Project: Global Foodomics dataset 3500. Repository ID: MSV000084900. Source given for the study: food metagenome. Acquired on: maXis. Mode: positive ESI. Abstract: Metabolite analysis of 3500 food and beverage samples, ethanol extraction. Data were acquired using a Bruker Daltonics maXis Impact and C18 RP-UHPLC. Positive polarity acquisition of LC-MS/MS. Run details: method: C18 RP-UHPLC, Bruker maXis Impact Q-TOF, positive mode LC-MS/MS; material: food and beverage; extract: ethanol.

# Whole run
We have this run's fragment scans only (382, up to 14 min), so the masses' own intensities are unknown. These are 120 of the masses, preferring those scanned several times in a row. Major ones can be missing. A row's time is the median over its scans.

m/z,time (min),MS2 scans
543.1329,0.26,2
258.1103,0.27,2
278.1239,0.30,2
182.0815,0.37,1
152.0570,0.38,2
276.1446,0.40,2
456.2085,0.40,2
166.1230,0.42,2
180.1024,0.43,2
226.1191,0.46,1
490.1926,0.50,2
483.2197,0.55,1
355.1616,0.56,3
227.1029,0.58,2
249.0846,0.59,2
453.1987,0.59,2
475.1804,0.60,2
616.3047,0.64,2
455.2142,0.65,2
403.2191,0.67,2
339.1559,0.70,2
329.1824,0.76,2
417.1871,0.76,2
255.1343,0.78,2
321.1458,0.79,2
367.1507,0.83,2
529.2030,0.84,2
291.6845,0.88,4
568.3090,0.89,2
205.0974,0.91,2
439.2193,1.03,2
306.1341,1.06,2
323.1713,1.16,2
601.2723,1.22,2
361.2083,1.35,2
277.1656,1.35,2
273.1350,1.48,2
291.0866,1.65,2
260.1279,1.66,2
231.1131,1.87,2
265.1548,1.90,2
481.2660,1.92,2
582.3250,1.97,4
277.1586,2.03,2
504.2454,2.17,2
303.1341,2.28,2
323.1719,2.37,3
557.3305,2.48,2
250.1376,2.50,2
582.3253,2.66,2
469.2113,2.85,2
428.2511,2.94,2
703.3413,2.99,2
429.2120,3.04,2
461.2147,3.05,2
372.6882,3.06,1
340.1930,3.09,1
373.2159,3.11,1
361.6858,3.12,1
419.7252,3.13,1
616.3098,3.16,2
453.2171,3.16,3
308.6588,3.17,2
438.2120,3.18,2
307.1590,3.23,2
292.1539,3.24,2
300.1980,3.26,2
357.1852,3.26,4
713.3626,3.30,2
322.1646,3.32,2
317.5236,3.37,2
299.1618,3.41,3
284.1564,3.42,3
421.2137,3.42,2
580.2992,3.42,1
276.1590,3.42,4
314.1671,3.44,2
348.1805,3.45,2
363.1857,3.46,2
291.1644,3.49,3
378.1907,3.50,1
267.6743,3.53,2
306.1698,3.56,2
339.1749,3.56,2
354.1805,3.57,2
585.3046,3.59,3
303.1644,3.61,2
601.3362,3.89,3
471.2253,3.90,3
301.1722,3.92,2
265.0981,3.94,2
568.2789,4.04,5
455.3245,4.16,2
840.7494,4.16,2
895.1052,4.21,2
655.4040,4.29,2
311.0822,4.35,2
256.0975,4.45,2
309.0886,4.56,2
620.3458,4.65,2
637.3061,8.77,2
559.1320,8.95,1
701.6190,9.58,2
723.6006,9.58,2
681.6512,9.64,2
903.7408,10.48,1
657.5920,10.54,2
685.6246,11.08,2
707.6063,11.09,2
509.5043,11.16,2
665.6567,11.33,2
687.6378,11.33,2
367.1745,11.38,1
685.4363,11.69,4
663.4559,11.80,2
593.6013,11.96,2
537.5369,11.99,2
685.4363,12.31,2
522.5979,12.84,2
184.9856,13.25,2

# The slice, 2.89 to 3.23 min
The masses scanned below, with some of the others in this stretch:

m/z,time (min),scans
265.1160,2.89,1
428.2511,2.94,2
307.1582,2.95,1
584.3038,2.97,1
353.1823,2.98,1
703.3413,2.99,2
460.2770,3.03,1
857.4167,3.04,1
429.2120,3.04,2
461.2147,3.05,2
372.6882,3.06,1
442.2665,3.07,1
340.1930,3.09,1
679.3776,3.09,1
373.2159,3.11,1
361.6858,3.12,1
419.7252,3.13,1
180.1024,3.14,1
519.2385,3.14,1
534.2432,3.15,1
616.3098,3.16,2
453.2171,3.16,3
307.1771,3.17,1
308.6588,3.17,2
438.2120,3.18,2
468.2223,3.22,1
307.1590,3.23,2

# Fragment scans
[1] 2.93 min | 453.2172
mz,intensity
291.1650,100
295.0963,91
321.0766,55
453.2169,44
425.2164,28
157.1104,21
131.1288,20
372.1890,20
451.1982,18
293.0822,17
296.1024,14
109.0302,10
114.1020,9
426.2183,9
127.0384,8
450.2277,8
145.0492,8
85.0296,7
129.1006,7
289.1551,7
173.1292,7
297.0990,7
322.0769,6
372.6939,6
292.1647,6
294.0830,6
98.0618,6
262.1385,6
Mass differences fit C6H10O5 to 291.1650. Fragments with one fitting formula: 173.1292 C8H17N2O2+.

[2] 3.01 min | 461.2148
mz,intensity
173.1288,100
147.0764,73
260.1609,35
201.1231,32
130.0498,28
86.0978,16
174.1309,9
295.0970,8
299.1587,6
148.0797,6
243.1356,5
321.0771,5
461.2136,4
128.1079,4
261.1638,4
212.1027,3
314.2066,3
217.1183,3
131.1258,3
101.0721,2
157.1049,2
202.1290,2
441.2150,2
C21H29N6O6+ fits the precursor's mass; [M+H]+ of C21H28N6O6. Structure not assigned.
Assigned peaks:
128.1079 C7H14NO+
130.0498 C5H8NO3+
147.0764 C5H11N2O3+
173.1288 C8H17N2O2+
201.1231 C9H17N2O3+
243.1356 C12H15N6+
260.1609 C11H22N3O4+
461.2136 precursor

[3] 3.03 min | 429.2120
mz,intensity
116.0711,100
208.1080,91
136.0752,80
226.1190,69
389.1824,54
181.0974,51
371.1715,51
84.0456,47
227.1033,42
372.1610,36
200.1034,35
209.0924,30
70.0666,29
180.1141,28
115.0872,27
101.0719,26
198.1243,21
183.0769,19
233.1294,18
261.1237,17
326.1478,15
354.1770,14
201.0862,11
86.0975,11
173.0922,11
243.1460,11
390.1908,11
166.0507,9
Fragments with one fitting formula: 173.0922 C7H13N2O3+, 116.0711 C5H10NO2+, 115.0872 C5H11N2O+.

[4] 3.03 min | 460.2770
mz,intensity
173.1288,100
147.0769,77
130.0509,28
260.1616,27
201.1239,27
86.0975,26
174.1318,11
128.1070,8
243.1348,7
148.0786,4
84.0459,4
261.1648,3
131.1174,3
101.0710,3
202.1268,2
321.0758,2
Likely formula C20H37N5O7 ([M+H]+, ion C20H38N5O7+).
Assigned peaks:
86.0975 C5H12N+
128.1070 C7H14NO+
130.0509 C5H8NO3+
147.0769 C5H11N2O3+
173.1288 C8H17N2O2+
201.1239 C9H17N2O3+
243.1348 C11H19N2O4+
260.1616 C11H22N3O4+

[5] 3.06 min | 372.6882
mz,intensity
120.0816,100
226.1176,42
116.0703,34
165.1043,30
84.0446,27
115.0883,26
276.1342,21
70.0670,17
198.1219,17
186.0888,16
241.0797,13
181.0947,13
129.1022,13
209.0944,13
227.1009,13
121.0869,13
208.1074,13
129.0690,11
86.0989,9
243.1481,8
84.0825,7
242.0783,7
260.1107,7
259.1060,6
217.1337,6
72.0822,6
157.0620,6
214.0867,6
Fragments with one fitting formula: 120.0816 C8H10N+, 116.0703 C5H10NO2+, 84.0446 C4H6NO+.

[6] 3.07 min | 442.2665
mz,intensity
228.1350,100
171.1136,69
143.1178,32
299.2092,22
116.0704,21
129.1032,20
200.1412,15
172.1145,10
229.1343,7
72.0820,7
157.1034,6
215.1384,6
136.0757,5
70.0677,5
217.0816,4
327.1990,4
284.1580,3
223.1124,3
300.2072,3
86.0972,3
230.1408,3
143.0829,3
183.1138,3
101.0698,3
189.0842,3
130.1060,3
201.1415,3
Likely formula C20H35N5O6 ([M+H]+, ion C20H36N5O6+).
Assigned peaks:
116.0704 C5H10NO2+
129.1032 C6H13N2O+
136.0757 C8H10NO+
143.1178 C7H15N2O+
171.1136 C8H15N2O2+
217.0816 C8H13N2O5+
228.1350 C10H18N3O3+
229.1343 C14H17N2O+
299.2092 C14H27N4O3+

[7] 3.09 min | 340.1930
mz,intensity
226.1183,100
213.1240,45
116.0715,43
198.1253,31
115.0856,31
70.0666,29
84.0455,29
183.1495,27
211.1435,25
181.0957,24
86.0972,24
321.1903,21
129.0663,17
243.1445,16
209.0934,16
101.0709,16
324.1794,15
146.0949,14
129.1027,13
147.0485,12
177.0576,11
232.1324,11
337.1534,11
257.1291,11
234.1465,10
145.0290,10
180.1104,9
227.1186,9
Fragments with one fitting formula: 129.1027 C6H13N2O+, 129.0663 C5H9N2O2+, 116.0715 C5H10NO2+, 101.0709 C4H9N2O+, 86.0972 C5H12N+.

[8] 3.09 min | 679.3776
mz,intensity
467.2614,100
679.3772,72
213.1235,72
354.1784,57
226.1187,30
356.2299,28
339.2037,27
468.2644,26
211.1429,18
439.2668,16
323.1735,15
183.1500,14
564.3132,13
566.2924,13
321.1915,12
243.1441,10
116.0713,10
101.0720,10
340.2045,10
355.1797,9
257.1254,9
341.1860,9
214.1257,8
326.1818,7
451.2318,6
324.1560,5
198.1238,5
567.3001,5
Best ion formula, uncertain: C31H51N8O9+.
Structure candidates for C31H50N8O9 [M+H]+, most likely first:
CCC(C)C(NC(=O)C1CCCN1)C(=O)NC(CCC(N)=O)C(=O)NC(CCC(N)=O)C(=O)N1CCCC1C(=O)N1CCCC1C(=O)O (in silico), p=0.13
not listed, p=0.87
Assigned peaks:
101.0720 C4H9N2O+
116.0713 C5H10NO2+
183.1500 C10H19N2O+
198.1238 C9H16N3O2+
213.1235 C10H17N2O3+
226.1187 C10H16N3O3+
243.1441 C8H17N7O2+•
257.1254 C10H17N4O4+
321.1915 C15H29O7+
324.1560 C15H22N3O5+
326.1818 C13H28NO8+
341.1860 C20H25N2O3+
354.1784 C15H24N5O5+
451.2318 C20H31N6O6+
467.2614 C21H35N6O6+
564.3132 C26H42N7O7+
679.3772 precursor

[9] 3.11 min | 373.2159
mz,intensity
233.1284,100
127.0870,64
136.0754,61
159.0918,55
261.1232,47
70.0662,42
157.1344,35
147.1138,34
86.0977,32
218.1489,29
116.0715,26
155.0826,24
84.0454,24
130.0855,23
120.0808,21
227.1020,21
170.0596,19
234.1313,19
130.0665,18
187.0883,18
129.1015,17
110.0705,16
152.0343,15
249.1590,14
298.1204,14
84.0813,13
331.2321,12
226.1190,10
Fragments with one fitting formula: 159.0918 C10H11N2+, 157.1344 C8H17N2O+, 127.0870 C6H11N2O+, 120.0808 C8H10N+, 116.0715 C5H10NO2+, 84.0813 C5H10N+.

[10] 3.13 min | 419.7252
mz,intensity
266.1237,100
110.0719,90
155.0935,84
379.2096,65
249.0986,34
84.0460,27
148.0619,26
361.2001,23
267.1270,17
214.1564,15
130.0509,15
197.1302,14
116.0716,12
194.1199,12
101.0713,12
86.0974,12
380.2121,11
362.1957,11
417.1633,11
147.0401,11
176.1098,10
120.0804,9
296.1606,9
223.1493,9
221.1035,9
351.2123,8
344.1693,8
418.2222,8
Fragments with one fitting formula: 148.0619 C6H6N5+, 110.0719 C5H8N3+, 101.0713 C4H9N2O+.

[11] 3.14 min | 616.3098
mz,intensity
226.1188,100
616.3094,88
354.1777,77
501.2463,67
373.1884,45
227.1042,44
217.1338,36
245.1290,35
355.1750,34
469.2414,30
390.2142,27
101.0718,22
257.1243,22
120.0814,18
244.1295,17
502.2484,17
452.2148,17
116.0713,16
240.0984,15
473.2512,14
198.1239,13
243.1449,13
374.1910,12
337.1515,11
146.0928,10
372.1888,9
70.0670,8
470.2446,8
Likely formula C29H41N7O8 ([M+H]+, ion C29H42N7O8+). Likely class: Polypeptides.
Structure candidates for C29H41N7O8 [M+H]+, most likely first:
NC(=O)CCC(NC(=O)C1CCCN1C(=O)C(N)Cc1ccccc1)C(=O)NC(CCC(N)=O)C(=O)N1CCCC1C(=O)O (in silico), p=0.23
not listed, p=0.77
Assigned peaks:
101.0718 C4H9N2O+
116.0713 C5H10NO2+
120.0814 C8H10N+
146.0928 C5H12N3O2+
198.1239 C9H16N3O2+
217.1338 C13H17N2O+
226.1188 C10H16N3O3+
240.0984 C10H14N3O4+
243.1449 C10H19N4O3+
244.1295 C10H18N3O4+
245.1290 C14H17N2O2+
337.1515 C15H21N4O5+
354.1777 C15H24N5O5+
372.1888 C15H26N5O6+
373.1884 C19H25N4O4+
452.2148 C20H30N5O7+
469.2414 C20H33N6O7+
473.2512 C23H33N6O5+
501.2463 C24H33N6O6+
616.3094 precursor

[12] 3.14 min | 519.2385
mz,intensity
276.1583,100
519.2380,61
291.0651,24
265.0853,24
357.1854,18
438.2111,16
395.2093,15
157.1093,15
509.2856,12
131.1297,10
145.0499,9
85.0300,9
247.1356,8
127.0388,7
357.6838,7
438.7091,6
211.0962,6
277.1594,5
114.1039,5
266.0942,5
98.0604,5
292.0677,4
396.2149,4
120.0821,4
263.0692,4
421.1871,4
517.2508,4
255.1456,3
Mass differences fit C6H10O5 to 357.1854. Fragments with one fitting formula: 145.0499 C6H9O4+, 131.1297 C5H15N4+.

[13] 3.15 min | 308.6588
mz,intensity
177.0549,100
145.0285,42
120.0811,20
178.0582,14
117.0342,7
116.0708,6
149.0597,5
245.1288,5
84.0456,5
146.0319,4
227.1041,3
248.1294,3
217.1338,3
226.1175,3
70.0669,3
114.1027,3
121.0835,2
No annotation.

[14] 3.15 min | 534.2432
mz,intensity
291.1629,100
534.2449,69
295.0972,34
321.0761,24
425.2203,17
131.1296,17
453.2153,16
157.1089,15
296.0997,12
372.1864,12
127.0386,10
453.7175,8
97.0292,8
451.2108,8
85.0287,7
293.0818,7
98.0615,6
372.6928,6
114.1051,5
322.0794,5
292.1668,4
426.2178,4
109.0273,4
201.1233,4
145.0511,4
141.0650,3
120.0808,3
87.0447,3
Fragments with one fitting formula: 157.1089 C6H13N4O+, 131.1296 C5H15N4+, 97.0292 C5H5O2+, 85.0287 C4H5O2+.

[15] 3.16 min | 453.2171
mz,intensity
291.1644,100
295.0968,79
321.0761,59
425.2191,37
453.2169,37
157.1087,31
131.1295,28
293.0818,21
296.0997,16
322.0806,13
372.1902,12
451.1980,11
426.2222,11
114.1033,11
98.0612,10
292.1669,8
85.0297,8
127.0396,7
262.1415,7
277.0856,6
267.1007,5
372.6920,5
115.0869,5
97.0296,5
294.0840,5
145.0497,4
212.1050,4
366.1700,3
Mass differences fit C6H10O5 to 291.1644. Fragments with one fitting formula: 157.1087 C6H13N4O+, 131.1295 C5H15N4+, 127.0396 C6H7O3+.

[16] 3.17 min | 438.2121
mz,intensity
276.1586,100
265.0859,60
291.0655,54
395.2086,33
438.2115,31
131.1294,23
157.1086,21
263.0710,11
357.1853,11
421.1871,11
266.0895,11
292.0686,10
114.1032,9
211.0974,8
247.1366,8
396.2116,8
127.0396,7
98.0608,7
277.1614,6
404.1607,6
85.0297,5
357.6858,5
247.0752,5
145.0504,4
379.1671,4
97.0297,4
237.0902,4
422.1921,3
Mass differences fit NH3 to 421.1871, C6H10O5 to 276.1586. Fragments with one fitting formula: 157.1086 C6H13N4O+, 131.1294 C5H15N4+, 127.0396 C6H7O3+, 98.0608 C5H8NO+.

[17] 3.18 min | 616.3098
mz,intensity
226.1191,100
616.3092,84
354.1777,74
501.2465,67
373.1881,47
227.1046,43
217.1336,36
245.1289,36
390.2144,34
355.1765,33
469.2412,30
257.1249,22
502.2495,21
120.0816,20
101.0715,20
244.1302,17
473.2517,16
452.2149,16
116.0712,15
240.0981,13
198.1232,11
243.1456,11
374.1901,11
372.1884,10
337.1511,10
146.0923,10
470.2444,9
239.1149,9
Likely formula C29H41N7O8 ([M+H]+, ion C29H42N7O8+).
Structure candidates for C29H41N7O8 [M+H]+, most likely first:
NC(=O)CCC(NC(=O)C1CCCN1C(=O)C(N)Cc1ccccc1)C(=O)NC(CCC(N)=O)C(=O)N1CCCC1C(=O)O (in silico), p=0.23
not listed, p=0.77
Assigned peaks:
101.0715 C4H9N2O+
116.0712 C5H10NO2+
120.0816 C8H10N+
146.0923 C5H12N3O2+
217.1336 C13H17N2O+
226.1191 C10H16N3O3+
227.1046 C11H11N6+
239.1149 C10H15N4O3+
240.0981 C10H14N3O4+
243.1456 C10H19N4O3+
245.1289 C14H17N2O2+
257.1249 C10H17N4O4+
337.1511 C15H21N4O5+
354.1777 C15H24N5O5+
372.1884 C15H26N5O6+
452.2149 C20H30N5O7+
469.2412 C20H33N6O7+
473.2517 C23H33N6O5+
501.2465 C24H33N6O6+
616.3092 precursor

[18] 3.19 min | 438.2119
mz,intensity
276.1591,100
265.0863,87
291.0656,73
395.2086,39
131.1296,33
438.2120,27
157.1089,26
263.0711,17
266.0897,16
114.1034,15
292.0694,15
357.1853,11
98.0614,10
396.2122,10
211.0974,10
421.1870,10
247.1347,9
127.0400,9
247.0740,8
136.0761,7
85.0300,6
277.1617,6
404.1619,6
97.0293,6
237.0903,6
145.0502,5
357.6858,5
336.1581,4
Mass differences fit C6H10O5 to 276.1591. Fragments with one fitting formula: 157.1089 C6H13N4O+, 145.0502 C6H9O4+, 136.0761 C8H10NO+, 131.1296 C5H15N4+.

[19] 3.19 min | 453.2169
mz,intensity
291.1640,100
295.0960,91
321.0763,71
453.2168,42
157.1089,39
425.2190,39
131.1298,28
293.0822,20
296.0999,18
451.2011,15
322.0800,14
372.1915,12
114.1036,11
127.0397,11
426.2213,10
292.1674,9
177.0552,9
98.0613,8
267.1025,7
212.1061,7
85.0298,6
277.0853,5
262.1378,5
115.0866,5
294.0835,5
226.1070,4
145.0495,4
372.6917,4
Mass differences fit C6H10O5 to 291.1640. Fragments with one fitting formula: 157.1089 C6H13N4O+, 131.1298 C5H15N4+, 127.0397 C6H7O3+, 115.0866 C5H11N2O+.

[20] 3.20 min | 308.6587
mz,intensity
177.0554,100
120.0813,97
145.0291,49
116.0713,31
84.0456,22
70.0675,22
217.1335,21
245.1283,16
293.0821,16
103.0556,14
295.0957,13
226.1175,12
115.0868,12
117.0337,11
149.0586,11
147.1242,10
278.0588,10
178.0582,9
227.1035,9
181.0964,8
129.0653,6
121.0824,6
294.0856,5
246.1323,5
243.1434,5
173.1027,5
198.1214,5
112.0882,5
Unassigned.

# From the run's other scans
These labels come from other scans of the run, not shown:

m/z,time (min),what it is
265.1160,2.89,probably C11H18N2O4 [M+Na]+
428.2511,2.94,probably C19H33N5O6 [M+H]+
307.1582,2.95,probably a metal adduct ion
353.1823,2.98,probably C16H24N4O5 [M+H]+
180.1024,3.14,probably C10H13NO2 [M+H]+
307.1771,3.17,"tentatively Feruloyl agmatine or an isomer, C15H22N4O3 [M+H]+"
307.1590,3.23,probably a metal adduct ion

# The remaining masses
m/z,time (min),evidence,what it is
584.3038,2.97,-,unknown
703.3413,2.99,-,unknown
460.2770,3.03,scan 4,probably C20H37N5O7 [M+H]+
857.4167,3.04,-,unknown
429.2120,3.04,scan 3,unknown
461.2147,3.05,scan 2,probably C21H28N6O6 [M+H]+
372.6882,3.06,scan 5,unknown
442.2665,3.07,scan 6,probably C20H35N5O6 [M+H]+
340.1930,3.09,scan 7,unknown
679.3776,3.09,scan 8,tentatively C31H51N8O9+
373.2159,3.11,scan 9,unknown
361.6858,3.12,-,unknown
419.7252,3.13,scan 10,unknown
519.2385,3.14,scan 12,unknown
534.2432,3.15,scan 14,unknown
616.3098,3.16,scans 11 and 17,probably C29H41N7O8 [M+H]+
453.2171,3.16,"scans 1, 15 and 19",unknown
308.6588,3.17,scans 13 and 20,unknown
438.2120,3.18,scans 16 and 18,unknown
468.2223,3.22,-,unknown